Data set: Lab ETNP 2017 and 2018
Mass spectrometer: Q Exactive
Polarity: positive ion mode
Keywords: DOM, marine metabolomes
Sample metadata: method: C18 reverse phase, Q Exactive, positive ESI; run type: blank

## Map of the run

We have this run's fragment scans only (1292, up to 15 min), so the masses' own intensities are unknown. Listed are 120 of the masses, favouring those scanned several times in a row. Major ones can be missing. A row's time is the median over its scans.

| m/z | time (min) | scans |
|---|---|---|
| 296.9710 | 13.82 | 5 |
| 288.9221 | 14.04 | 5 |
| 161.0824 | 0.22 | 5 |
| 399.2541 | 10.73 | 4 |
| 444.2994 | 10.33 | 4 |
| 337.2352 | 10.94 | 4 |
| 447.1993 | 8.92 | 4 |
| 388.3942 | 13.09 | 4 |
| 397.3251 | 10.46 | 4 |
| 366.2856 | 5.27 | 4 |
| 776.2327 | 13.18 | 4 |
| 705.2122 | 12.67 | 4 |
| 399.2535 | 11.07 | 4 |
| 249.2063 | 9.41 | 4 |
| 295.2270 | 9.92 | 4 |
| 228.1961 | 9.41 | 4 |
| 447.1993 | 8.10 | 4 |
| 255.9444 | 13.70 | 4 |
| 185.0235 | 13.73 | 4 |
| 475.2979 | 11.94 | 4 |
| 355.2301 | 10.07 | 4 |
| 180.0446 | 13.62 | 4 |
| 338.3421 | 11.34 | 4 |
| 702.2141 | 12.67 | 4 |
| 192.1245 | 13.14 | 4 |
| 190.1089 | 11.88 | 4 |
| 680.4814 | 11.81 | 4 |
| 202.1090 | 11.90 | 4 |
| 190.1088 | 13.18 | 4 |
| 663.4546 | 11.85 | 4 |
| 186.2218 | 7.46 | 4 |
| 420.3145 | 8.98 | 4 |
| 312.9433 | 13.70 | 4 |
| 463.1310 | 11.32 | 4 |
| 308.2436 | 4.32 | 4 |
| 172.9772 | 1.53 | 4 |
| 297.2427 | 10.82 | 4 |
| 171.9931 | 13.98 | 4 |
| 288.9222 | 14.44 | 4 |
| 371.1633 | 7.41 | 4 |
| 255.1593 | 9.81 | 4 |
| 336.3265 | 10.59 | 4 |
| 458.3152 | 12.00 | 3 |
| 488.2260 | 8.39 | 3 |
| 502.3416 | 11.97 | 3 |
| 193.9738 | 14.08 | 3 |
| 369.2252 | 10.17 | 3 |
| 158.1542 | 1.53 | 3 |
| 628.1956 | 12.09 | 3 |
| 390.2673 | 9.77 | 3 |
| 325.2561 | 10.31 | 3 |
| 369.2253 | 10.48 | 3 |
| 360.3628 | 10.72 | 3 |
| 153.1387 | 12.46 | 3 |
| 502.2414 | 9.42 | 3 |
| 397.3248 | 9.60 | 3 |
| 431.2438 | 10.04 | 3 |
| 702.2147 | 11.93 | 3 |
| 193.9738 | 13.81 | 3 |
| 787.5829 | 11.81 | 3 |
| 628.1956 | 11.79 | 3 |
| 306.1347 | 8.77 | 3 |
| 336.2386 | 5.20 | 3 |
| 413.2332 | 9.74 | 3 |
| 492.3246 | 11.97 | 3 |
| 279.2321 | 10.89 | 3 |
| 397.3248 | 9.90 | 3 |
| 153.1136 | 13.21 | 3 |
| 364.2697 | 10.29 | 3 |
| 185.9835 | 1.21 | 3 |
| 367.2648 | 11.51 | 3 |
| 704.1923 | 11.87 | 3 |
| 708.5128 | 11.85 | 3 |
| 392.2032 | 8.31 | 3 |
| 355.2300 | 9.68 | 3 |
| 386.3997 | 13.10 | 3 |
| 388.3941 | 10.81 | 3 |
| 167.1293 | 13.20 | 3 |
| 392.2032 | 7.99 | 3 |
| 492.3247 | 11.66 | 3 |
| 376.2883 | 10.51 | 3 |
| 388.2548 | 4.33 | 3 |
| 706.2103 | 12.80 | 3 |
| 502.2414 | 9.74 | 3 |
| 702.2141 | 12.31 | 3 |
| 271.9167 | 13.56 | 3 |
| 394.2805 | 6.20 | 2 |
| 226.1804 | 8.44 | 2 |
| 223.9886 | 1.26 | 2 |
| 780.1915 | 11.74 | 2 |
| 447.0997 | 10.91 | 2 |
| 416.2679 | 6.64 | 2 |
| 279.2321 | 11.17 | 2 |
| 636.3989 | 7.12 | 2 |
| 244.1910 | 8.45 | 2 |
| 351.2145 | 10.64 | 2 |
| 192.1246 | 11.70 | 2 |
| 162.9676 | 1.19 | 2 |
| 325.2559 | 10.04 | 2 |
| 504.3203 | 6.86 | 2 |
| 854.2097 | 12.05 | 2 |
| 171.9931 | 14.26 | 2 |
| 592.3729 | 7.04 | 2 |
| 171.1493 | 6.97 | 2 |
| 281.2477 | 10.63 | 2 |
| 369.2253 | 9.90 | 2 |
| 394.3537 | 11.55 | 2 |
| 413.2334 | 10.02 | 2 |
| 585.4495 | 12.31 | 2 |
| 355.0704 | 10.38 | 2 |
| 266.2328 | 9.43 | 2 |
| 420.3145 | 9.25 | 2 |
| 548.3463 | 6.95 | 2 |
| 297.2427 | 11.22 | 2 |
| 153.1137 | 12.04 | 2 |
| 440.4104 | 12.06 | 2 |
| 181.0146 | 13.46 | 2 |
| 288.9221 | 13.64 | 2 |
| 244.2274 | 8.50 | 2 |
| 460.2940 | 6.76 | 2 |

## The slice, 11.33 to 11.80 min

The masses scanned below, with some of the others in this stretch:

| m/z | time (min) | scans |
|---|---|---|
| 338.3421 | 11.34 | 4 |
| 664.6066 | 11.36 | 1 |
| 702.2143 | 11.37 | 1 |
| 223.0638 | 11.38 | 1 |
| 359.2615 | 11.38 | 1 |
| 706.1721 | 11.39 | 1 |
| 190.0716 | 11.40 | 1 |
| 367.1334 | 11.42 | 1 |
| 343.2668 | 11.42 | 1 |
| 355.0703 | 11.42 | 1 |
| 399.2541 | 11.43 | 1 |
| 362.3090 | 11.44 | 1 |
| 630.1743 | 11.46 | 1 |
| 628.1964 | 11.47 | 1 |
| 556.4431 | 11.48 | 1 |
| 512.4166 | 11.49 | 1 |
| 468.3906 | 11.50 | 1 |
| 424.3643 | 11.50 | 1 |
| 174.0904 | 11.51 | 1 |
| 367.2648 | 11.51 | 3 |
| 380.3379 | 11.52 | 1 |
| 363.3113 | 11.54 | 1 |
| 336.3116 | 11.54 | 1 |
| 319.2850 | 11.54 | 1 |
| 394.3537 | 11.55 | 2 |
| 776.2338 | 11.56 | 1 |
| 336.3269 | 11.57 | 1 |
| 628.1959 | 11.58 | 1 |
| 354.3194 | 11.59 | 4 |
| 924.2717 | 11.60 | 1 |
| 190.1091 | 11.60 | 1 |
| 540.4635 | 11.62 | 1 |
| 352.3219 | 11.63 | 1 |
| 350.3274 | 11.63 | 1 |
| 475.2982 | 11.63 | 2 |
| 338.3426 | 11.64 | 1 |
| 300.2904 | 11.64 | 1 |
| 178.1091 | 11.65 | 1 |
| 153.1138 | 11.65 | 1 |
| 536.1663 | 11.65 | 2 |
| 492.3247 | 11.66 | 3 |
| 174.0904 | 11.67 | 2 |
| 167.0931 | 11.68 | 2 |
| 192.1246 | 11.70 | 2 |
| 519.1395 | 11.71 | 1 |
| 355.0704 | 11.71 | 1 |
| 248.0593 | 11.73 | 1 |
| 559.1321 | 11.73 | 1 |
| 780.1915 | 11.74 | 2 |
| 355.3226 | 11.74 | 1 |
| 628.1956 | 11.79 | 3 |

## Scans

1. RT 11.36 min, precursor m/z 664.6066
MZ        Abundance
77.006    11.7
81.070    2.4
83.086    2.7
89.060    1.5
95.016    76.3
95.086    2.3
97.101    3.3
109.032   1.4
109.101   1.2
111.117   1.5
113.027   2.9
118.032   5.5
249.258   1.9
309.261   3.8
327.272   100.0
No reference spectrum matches. Ranked ion formulas (unconfirmed): C42H82NO2S+ 0.39.

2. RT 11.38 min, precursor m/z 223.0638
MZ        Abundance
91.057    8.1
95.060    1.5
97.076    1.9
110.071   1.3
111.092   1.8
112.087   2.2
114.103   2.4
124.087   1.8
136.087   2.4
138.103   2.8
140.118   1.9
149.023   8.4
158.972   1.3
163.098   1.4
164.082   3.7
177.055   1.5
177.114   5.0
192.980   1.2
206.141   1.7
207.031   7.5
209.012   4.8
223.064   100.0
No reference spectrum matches. Formula: undetermined. Low-mass fragments fit 163.098 C8H11N4+, 136.087 C7H10N3+, 124.087 C6H10N3+, 111.092 C6H11N2+, 110.071 C5H8N3+, 97.076 C5H9N2+, 95.060 C5H7N2+.

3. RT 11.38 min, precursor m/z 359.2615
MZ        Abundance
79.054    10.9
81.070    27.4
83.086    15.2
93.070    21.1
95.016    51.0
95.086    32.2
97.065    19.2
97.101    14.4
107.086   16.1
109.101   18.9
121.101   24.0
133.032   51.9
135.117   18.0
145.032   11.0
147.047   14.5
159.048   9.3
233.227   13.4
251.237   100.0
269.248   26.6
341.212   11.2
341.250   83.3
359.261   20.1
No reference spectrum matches. Ranked ion formulas (unconfirmed): C20H39O3S+ 0.70. If C20H39O3S+: peaks explained: 341.250 C20H37O2S+, 269.248 C17H33O2+, 251.237 C17H31O+, 233.227 C17H29+, 159.048 C7H11O2S+, 147.047 C6H11O2S+, 145.032 C6H9O2S+, 135.117 C10H15+, 133.032 C5H9O2S+, 121.101 C9H13+, 109.101 C8H13+, 107.086 C8H11+, 97.101 C7H13+, 97.065 C6H9O+, 95.086 C7H11+, 95.016 C2H7O2S+, 93.070 C7H9+, 83.086 C6H11+, 81.070 C6H9+, 79.054 C6H7+. Neutral losses: H2O to 341.250.

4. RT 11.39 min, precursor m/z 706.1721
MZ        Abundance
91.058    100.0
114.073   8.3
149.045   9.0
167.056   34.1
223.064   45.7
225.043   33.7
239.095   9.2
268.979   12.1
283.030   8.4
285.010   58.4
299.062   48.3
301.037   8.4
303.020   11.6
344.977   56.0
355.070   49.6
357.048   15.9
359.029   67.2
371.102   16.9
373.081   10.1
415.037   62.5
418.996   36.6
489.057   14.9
Reads as siloxane background ion. Confidence 0.95.

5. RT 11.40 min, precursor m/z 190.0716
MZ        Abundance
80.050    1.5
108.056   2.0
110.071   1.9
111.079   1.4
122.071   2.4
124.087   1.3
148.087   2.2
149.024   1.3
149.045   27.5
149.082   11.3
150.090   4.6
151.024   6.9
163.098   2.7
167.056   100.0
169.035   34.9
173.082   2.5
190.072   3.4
Reads as siloxane background ion. Confidence 0.95.

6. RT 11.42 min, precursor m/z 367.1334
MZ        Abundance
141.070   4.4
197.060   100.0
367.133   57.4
Likely formula C25H18O3 ([M+H]+, ion C25H19O3+). Confidence 0.98. Likely class: Benzene and substituted derivatives.
Possible structures for C25H18O3 [M+H]+ (probability):
  bis(4-phenoxyphenyl)methanone, O=C(c1ccc(Oc2ccccc2)cc1)c1ccc(Oc2ccccc2)cc1 (0.46)
  bis[4-(4-hydroxyphenyl)phenyl]methanone, O=C(c1ccc(-c2ccc(O)cc2)cc1)c1ccc(-c2ccc(O)cc2)cc1 (0.03)
  not listed (0.51)
Annotated peaks:
  m/z 367.133 C25H19O3+ (precursor)
  m/z 197.060 C13H9O2+ loss of C12H10O
  m/z 141.070 C11H9+

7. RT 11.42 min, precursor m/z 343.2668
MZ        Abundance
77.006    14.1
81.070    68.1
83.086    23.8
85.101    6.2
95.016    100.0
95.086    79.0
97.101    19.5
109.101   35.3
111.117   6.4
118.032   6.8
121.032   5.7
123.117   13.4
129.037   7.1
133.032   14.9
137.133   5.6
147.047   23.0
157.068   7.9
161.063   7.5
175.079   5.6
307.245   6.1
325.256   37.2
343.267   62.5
Likely formula C20H38O2S ([M+H]+, ion C20H39O2S+). Confidence 0.80.
Annotated peaks:
  m/z 343.267 C20H39O2S+ (precursor)
  m/z 325.256 C20H37OS+ loss of H2O
  m/z 307.245 C20H35S+ loss of 2 H2O
  m/z 175.079 C8H15O2S+ loss of C12H24
  m/z 161.063 C7H13O2S+ loss of C13H26
  m/z 157.068 C8H13OS+ loss of C12H26O
  m/z 147.047 C6H11O2S+ loss of C14H28
  m/z 137.133 C10H17+
  m/z 133.032 C5H9O2S+
  m/z 129.037 C6H9OS+
  m/z 123.117 C9H15+
  m/z 121.032 C4H9O2S+
  m/z 111.117 C8H15+
  m/z 109.101 C8H13+
  m/z 97.101 C7H13+
  m/z 95.086 C7H11+
  m/z 95.016 C2H7O2S+
  m/z 85.101 C6H13+
  m/z 83.086 C6H11+
  m/z 81.070 C6H9+
  m/z 77.006 C2H5OS+

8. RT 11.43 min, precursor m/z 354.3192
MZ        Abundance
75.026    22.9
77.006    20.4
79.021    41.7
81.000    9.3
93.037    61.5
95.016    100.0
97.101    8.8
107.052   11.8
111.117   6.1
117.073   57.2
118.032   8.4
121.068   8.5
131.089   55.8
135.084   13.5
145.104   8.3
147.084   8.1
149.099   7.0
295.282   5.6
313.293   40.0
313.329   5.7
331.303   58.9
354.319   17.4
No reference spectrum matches. Formula: undetermined. Low-mass fragments fit 111.117 C8H15+, 97.101 C7H13+.

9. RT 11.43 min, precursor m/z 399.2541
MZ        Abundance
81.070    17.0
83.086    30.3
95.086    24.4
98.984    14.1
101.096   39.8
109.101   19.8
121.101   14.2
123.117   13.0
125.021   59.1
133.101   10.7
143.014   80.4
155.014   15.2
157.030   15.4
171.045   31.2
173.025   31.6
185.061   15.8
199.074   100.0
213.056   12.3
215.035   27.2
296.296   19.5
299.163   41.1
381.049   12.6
Ion formula probably C25H35O4+.

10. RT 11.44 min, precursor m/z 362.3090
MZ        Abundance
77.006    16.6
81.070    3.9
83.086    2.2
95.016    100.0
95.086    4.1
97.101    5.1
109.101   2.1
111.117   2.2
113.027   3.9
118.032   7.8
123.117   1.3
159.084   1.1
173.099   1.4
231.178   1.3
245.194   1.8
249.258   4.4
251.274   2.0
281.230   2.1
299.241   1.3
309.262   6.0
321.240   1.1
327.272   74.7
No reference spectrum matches. Ranked ion formulas (unconfirmed): C20H44NO2S+ 0.19. Neutral losses: H2O + NH3 to 327.272. Low-mass fragments fit 97.101 C7H13+.

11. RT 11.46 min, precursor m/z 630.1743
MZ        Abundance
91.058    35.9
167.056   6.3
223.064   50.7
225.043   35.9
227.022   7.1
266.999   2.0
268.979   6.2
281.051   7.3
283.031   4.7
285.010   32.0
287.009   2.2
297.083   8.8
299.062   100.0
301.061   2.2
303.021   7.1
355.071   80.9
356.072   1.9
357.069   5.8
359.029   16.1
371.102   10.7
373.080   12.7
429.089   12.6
Reads as siloxane background ion. Confidence 0.95.

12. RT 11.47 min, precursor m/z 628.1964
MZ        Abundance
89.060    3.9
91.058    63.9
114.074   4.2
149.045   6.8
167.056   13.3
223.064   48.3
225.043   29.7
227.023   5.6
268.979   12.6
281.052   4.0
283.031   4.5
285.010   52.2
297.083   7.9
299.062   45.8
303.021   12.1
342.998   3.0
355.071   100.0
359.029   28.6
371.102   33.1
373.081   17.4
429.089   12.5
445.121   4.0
Reads as siloxane background ion. Confidence 0.95.

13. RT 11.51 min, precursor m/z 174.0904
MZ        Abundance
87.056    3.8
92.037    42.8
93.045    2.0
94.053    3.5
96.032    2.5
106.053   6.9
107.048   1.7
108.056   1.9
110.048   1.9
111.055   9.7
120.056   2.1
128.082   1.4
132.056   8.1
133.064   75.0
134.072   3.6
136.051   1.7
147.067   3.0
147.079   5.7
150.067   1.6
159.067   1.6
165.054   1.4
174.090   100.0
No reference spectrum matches. Formula: undetermined. Low-mass fragments fit 132.056 C7H6N3+.

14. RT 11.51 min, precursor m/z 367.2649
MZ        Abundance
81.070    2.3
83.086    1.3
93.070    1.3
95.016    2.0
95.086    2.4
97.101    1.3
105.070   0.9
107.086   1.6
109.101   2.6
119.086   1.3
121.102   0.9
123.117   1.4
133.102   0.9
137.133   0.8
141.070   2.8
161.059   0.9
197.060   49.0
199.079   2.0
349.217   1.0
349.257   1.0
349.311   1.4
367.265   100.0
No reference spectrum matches. Ranked ion formulas (unconfirmed): C25H35O2+ 0.76. If C25H35O2+: assigned ions: 197.060 C13H9O2+, 141.070 C11H9+, 109.101 C8H13+, 95.086 C7H11+, 81.070 C6H9+.

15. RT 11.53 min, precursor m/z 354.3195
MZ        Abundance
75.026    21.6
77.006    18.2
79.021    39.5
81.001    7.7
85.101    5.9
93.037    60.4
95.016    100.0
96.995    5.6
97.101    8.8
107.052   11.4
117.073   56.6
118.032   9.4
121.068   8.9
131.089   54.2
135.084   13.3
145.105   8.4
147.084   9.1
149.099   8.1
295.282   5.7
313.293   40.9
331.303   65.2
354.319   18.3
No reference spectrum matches. Formula: undetermined. Low-mass fragments fit 97.101 C7H13+, 85.101 C6H13+.

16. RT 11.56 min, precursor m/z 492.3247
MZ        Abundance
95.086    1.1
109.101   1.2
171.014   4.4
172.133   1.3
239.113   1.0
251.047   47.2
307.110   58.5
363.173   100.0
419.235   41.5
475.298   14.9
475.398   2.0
[M+NH4]+ of C28H43O4P; a weak lead is bis(2,4-ditert-butylphenyl) hydrogen phosphate, CC(C)(C)c1ccc(OP(=O)(O)Oc2ccc(C(C)(C)C)cc2C(C)(C)C)c(C(C)(C)C)c1 or something close to it. Confidence 0.51. Likely class: Organic phosphoric acids and derivatives.
Possible structures for C28H43O4P [M+NH4]+ (probability):
  bis(2,4-ditert-butylphenyl) hydrogen phosphate, CC(C)(C)c1ccc(OP(=O)(O)Oc2ccc(C(C)(C)C)cc2C(C)(C)C)c(C(C)(C)C)c1 (0.37)
  bis(2,6-ditert-butylphenyl) hydrogen phosphate, CC(C)(C)c1cccc(C(C)(C)C)c1OP(=O)(O)Oc1c(C(C)(C)C)cccc1C(C)(C)C (0.04)
  bis(3,5-ditert-butylphenyl) hydrogen phosphate, CC(C)(C)c1cc(OP(=O)(O)Oc2cc(C(C)(C)C)cc(C(C)(C)C)c2)cc(C(C)(C)C)c1 (0.03)
  not listed (0.56)
Annotated peaks:
  m/z 475.298 C28H44O4P+ loss of NH3
  m/z 419.235 C24H36O4P+ loss of C4H11N
  m/z 363.173 C20H28O4P+ loss of C8H19N
  m/z 307.110 C16H20O4P+ loss of C12H27N
  m/z 251.047 C12H12O4P+

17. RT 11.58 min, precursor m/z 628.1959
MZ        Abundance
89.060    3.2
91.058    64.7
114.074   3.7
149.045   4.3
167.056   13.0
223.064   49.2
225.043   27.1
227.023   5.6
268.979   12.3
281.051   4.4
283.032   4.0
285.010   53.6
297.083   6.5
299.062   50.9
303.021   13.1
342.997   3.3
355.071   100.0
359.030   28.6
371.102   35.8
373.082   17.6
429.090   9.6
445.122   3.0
Reads as siloxane background ion. Confidence 0.95.

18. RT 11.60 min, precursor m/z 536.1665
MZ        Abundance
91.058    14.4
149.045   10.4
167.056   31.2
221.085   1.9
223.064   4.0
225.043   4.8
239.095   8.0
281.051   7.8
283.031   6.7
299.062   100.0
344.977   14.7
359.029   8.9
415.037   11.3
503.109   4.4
Reads as siloxane background ion. Confidence 0.95.

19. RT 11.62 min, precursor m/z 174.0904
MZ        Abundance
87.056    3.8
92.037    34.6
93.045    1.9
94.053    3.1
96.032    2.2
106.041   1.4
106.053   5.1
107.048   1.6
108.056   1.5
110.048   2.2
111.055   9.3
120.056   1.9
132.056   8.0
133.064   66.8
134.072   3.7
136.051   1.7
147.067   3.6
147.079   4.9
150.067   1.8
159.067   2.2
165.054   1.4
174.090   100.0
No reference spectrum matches. Formula: undetermined. Low-mass fragments fit 147.067 C7H7N4+, 134.072 C7H8N3+, 132.056 C7H6N3+.

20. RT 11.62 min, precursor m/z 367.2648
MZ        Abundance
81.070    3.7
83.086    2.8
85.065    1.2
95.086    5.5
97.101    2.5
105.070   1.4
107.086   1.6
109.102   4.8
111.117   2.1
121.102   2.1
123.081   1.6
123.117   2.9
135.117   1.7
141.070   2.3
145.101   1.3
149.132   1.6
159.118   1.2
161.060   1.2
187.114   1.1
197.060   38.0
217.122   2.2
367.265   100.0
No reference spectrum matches. Ranked ion formulas (unconfirmed): C25H35O2+ 0.60. If C25H35O2+: assigned ions: 217.122 C14H17O2+, 197.060 C13H9O2+, 149.132 C11H17+, 141.070 C11H9+, 135.117 C10H15+, 123.117 C9H15+, 123.081 C8H11O+, 121.102 C9H13+, 111.117 C8H15+, 109.102 C8H13+, 107.086 C8H11+, 97.101 C7H13+, 95.086 C7H11+, 83.086 C6H11+, 81.070 C6H9+.

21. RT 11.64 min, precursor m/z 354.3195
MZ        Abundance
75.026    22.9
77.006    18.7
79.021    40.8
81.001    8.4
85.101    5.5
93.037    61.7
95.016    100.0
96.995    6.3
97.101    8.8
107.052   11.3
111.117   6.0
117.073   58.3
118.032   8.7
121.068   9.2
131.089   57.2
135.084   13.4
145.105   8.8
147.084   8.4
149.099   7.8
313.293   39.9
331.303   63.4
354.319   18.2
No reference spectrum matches. Formula: undetermined. Low-mass fragments fit 111.117 C8H15+, 97.101 C7H13+, 85.101 C6H13+.

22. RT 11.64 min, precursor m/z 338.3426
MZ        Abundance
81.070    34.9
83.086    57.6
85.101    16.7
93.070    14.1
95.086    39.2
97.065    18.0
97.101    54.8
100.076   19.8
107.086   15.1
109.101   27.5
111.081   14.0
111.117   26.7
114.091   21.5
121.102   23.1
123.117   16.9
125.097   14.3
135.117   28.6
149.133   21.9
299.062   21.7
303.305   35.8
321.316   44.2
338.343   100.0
Likely formula C22H43NO ([M+H]+, ion C22H44NO+). Confidence 0.97. Likely class: Fatty Acyls.
Annotated peaks:
  m/z 338.343 C22H44NO+ (precursor)
  m/z 321.316 C22H41O+ loss of NH3
  m/z 303.305 C22H39+ loss of H2O + NH3
  m/z 149.133 C11H17+
  m/z 135.117 C10H15+
  m/z 125.097 C8H13O+
  m/z 123.117 C9H15+
  m/z 121.102 C9H13+
  m/z 114.091 C6H12NO+
  m/z 111.117 C8H15+
  m/z 111.081 C7H11O+
  m/z 109.101 C8H13+
  m/z 107.086 C8H11+
  m/z 100.076 C5H10NO+
  m/z 97.101 C7H13+
  m/z 97.065 C6H9O+
  m/z 95.086 C7H11+
  m/z 93.070 C7H9+
  m/z 85.101 C6H13+
  m/z 83.086 C6H11+
  m/z 81.070 C6H9+

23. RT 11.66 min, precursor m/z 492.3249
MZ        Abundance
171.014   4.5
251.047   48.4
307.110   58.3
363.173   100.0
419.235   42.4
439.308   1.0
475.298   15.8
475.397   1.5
[M+NH4]+ of C28H43O4P; a weak lead is bis(2,4-ditert-butylphenyl) hydrogen phosphate, CC(C)(C)c1ccc(OP(=O)(O)Oc2ccc(C(C)(C)C)cc2C(C)(C)C)c(C(C)(C)C)c1 or something close to it. Confidence 0.51. Likely class: Organic phosphoric acids and derivatives.
Possible structures for C28H43O4P [M+NH4]+ (probability):
  bis(2,4-ditert-butylphenyl) hydrogen phosphate, CC(C)(C)c1ccc(OP(=O)(O)Oc2ccc(C(C)(C)C)cc2C(C)(C)C)c(C(C)(C)C)c1 (0.38)
  bis(2,6-ditert-butylphenyl) hydrogen phosphate, CC(C)(C)c1cccc(C(C)(C)C)c1OP(=O)(O)Oc1c(C(C)(C)C)cccc1C(C)(C)C (0.04)
  bis(3,5-ditert-butylphenyl) hydrogen phosphate, CC(C)(C)c1cc(OP(=O)(O)Oc2cc(C(C)(C)C)cc(C(C)(C)C)c2)cc(C(C)(C)C)c1 (0.03)
  not listed (0.55)
Annotated peaks:
  m/z 475.298 C28H44O4P+ loss of NH3
  m/z 419.235 C24H36O4P+ loss of C4H11N
  m/z 363.173 C20H28O4P+ loss of C8H19N
  m/z 307.110 C16H20O4P+ loss of C12H27N
  m/z 251.047 C12H12O4P+

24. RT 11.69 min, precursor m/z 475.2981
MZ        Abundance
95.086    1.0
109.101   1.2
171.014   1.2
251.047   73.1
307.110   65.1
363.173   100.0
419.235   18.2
Comes out with scan 16, and the two masses fit one molecule, C28H43O4P, as [M+NH4]+ there and [M+H]+ here. The ion is then C28H44O4P+.
Possible structures for C28H43O4P [M+H]+ (probability):
  bis(2,4-ditert-butylphenyl) hydrogen phosphate, CC(C)(C)c1ccc(OP(=O)(O)Oc2ccc(C(C)(C)C)cc2C(C)(C)C)c(C(C)(C)C)c1 (0.36)
  not listed (0.64)
Annotated peaks:
  m/z 419.235 C24H36O4P+ loss of C4H8
  m/z 363.173 C20H28O4P+ loss of C8H16
  m/z 307.110 C16H20O4P+ loss of C12H24
  m/z 251.047 C12H12O4P+

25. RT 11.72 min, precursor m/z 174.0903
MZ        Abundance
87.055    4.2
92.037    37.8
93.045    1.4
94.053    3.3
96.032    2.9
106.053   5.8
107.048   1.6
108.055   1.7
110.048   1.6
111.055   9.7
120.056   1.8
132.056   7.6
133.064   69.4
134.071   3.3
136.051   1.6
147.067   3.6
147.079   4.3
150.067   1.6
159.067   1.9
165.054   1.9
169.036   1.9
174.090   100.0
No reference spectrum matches. Formula: undetermined. Low-mass fragments fit 147.067 C7H7N4+, 132.056 C7H6N3+.

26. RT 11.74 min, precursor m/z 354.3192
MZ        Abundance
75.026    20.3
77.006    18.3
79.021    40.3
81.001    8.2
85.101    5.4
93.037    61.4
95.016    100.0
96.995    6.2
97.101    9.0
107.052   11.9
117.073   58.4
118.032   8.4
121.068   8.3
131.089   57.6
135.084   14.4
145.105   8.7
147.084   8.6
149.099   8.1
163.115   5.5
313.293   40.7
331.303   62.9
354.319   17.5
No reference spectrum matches. Formula: undetermined. Low-mass fragments fit 97.101 C7H13+, 85.101 C6H13+.

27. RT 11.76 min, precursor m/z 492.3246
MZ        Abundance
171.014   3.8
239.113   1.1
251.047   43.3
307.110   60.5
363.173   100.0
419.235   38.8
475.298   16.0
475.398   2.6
[M+NH4]+ of C28H43O4P; a weak lead is bis(2,4-ditert-butylphenyl) hydrogen phosphate, CC(C)(C)c1ccc(OP(=O)(O)Oc2ccc(C(C)(C)C)cc2C(C)(C)C)c(C(C)(C)C)c1 or something close to it. Confidence 0.51. Likely class: Organic phosphoric acids and derivatives.
Possible structures for C28H43O4P [M+NH4]+ (probability):
  bis(2,4-ditert-butylphenyl) hydrogen phosphate, CC(C)(C)c1ccc(OP(=O)(O)Oc2ccc(C(C)(C)C)cc2C(C)(C)C)c(C(C)(C)C)c1 (0.38)
  bis(2,6-ditert-butylphenyl) hydrogen phosphate, CC(C)(C)c1cccc(C(C)(C)C)c1OP(=O)(O)Oc1c(C(C)(C)C)cccc1C(C)(C)C (0.04)
  bis(3,5-ditert-butylphenyl) hydrogen phosphate, CC(C)(C)c1cc(OP(=O)(O)Oc2cc(C(C)(C)C)cc(C(C)(C)C)c2)cc(C(C)(C)C)c1 (0.03)
  not listed (0.55)
Annotated peaks:
  m/z 475.298 C28H44O4P+ loss of NH3
  m/z 419.235 C24H36O4P+ loss of C4H11N
  m/z 363.173 C20H28O4P+ loss of C8H19N
  m/z 307.110 C16H20O4P+ loss of C12H27N
  m/z 251.047 C12H12O4P+

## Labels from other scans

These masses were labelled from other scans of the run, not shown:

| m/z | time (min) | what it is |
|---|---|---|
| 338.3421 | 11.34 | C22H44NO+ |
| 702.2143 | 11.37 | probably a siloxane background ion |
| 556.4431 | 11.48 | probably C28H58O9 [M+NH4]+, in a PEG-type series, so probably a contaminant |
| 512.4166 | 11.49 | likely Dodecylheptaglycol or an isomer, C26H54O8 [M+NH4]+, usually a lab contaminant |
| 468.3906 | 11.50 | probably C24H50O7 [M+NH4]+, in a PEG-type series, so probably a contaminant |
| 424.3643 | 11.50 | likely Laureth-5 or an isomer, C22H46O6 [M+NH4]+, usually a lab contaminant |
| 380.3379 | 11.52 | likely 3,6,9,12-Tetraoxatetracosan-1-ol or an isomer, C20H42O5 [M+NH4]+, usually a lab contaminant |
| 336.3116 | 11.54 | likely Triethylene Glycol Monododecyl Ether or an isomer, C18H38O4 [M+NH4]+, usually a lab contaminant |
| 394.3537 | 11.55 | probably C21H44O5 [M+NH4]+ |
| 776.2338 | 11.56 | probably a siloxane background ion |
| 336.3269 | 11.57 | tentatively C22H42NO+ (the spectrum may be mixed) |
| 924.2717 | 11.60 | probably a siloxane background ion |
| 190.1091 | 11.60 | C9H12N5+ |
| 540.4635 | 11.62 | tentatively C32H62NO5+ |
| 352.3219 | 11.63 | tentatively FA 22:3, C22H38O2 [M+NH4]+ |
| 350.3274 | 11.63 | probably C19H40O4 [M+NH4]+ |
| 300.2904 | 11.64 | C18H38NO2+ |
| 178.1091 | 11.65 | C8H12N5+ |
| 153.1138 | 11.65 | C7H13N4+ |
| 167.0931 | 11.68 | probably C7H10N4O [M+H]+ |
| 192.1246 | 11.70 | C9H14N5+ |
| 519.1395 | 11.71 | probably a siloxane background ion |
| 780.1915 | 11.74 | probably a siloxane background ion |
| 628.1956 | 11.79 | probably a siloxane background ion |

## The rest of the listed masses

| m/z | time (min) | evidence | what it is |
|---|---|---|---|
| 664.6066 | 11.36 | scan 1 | unknown |
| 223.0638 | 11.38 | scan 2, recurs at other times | unknown (perhaps background, or a peak's tail) |
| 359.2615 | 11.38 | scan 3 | unknown |
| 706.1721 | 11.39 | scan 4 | probably a siloxane background ion |
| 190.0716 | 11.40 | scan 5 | probably a siloxane background ion |
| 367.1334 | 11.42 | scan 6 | probably C25H18O3 [M+H]+ |
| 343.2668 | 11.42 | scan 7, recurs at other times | probably C20H38O2S [M+H]+ (perhaps background, or a peak's tail) |
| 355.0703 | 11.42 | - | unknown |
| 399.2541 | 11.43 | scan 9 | tentatively C25H35O4+ |
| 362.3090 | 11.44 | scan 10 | unknown |
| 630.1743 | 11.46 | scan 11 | probably a siloxane background ion |
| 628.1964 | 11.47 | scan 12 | probably a siloxane background ion |
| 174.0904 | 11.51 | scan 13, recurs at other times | unknown (perhaps background, or a peak's tail) |
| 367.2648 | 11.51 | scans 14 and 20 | unknown |
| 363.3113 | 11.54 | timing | probably [M+H]+ of the molecule that gives 380.3379 (likely 3,6,9,12-Tetraoxatetracosan-1-ol or an isomer), usually a lab contaminant |
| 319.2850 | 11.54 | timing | probably [M+H]+ of the molecule that gives 336.3116 (likely Triethylene Glycol Monododecyl Ether or an isomer), usually a lab contaminant |
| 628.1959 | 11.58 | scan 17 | probably a siloxane background ion |
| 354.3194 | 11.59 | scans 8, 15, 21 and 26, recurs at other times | unknown (perhaps background, or a peak's tail) |
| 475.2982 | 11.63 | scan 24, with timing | probably [M+H]+ of the molecule that gives 492.3247 (C28H43O4P), usually a lab contaminant |
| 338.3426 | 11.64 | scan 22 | probably C22H43NO [M+H]+ |
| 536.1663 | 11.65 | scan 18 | probably a siloxane background ion |
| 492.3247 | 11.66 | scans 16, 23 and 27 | tentatively bis(2,4-ditert-butylphenyl) hydrogen phosphate or an isomer, C28H43O4P [M+NH4]+, usually a lab contaminant |
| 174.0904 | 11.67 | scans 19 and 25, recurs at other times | unknown (perhaps background, or a peak's tail) |
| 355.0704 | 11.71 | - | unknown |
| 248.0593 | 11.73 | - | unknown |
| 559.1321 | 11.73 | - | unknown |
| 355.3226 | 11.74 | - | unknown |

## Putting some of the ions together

- At 11.52 min, 2 masses probably come from one molecule, likely 3,6,9,12-Tetraoxatetracosan-1-ol or an isomer (C20H42O5), usually a lab contaminant: 380.3379 [M+NH4]+ and 363.3113 [M+H]+.
- At 11.54 min, 2 masses probably come from one molecule, likely Triethylene Glycol Monododecyl Ether or an isomer (C18H38O4), usually a lab contaminant: 336.3116 [M+NH4]+ and 319.2850 [M+H]+.
- At 11.66 min, 2 masses probably come from one molecule, tentatively bis(2,4-ditert-butylphenyl) hydrogen phosphate or an isomer (C28H43O4P), usually a lab contaminant: 492.3247 [M+NH4]+ and 475.2982 [M+H]+.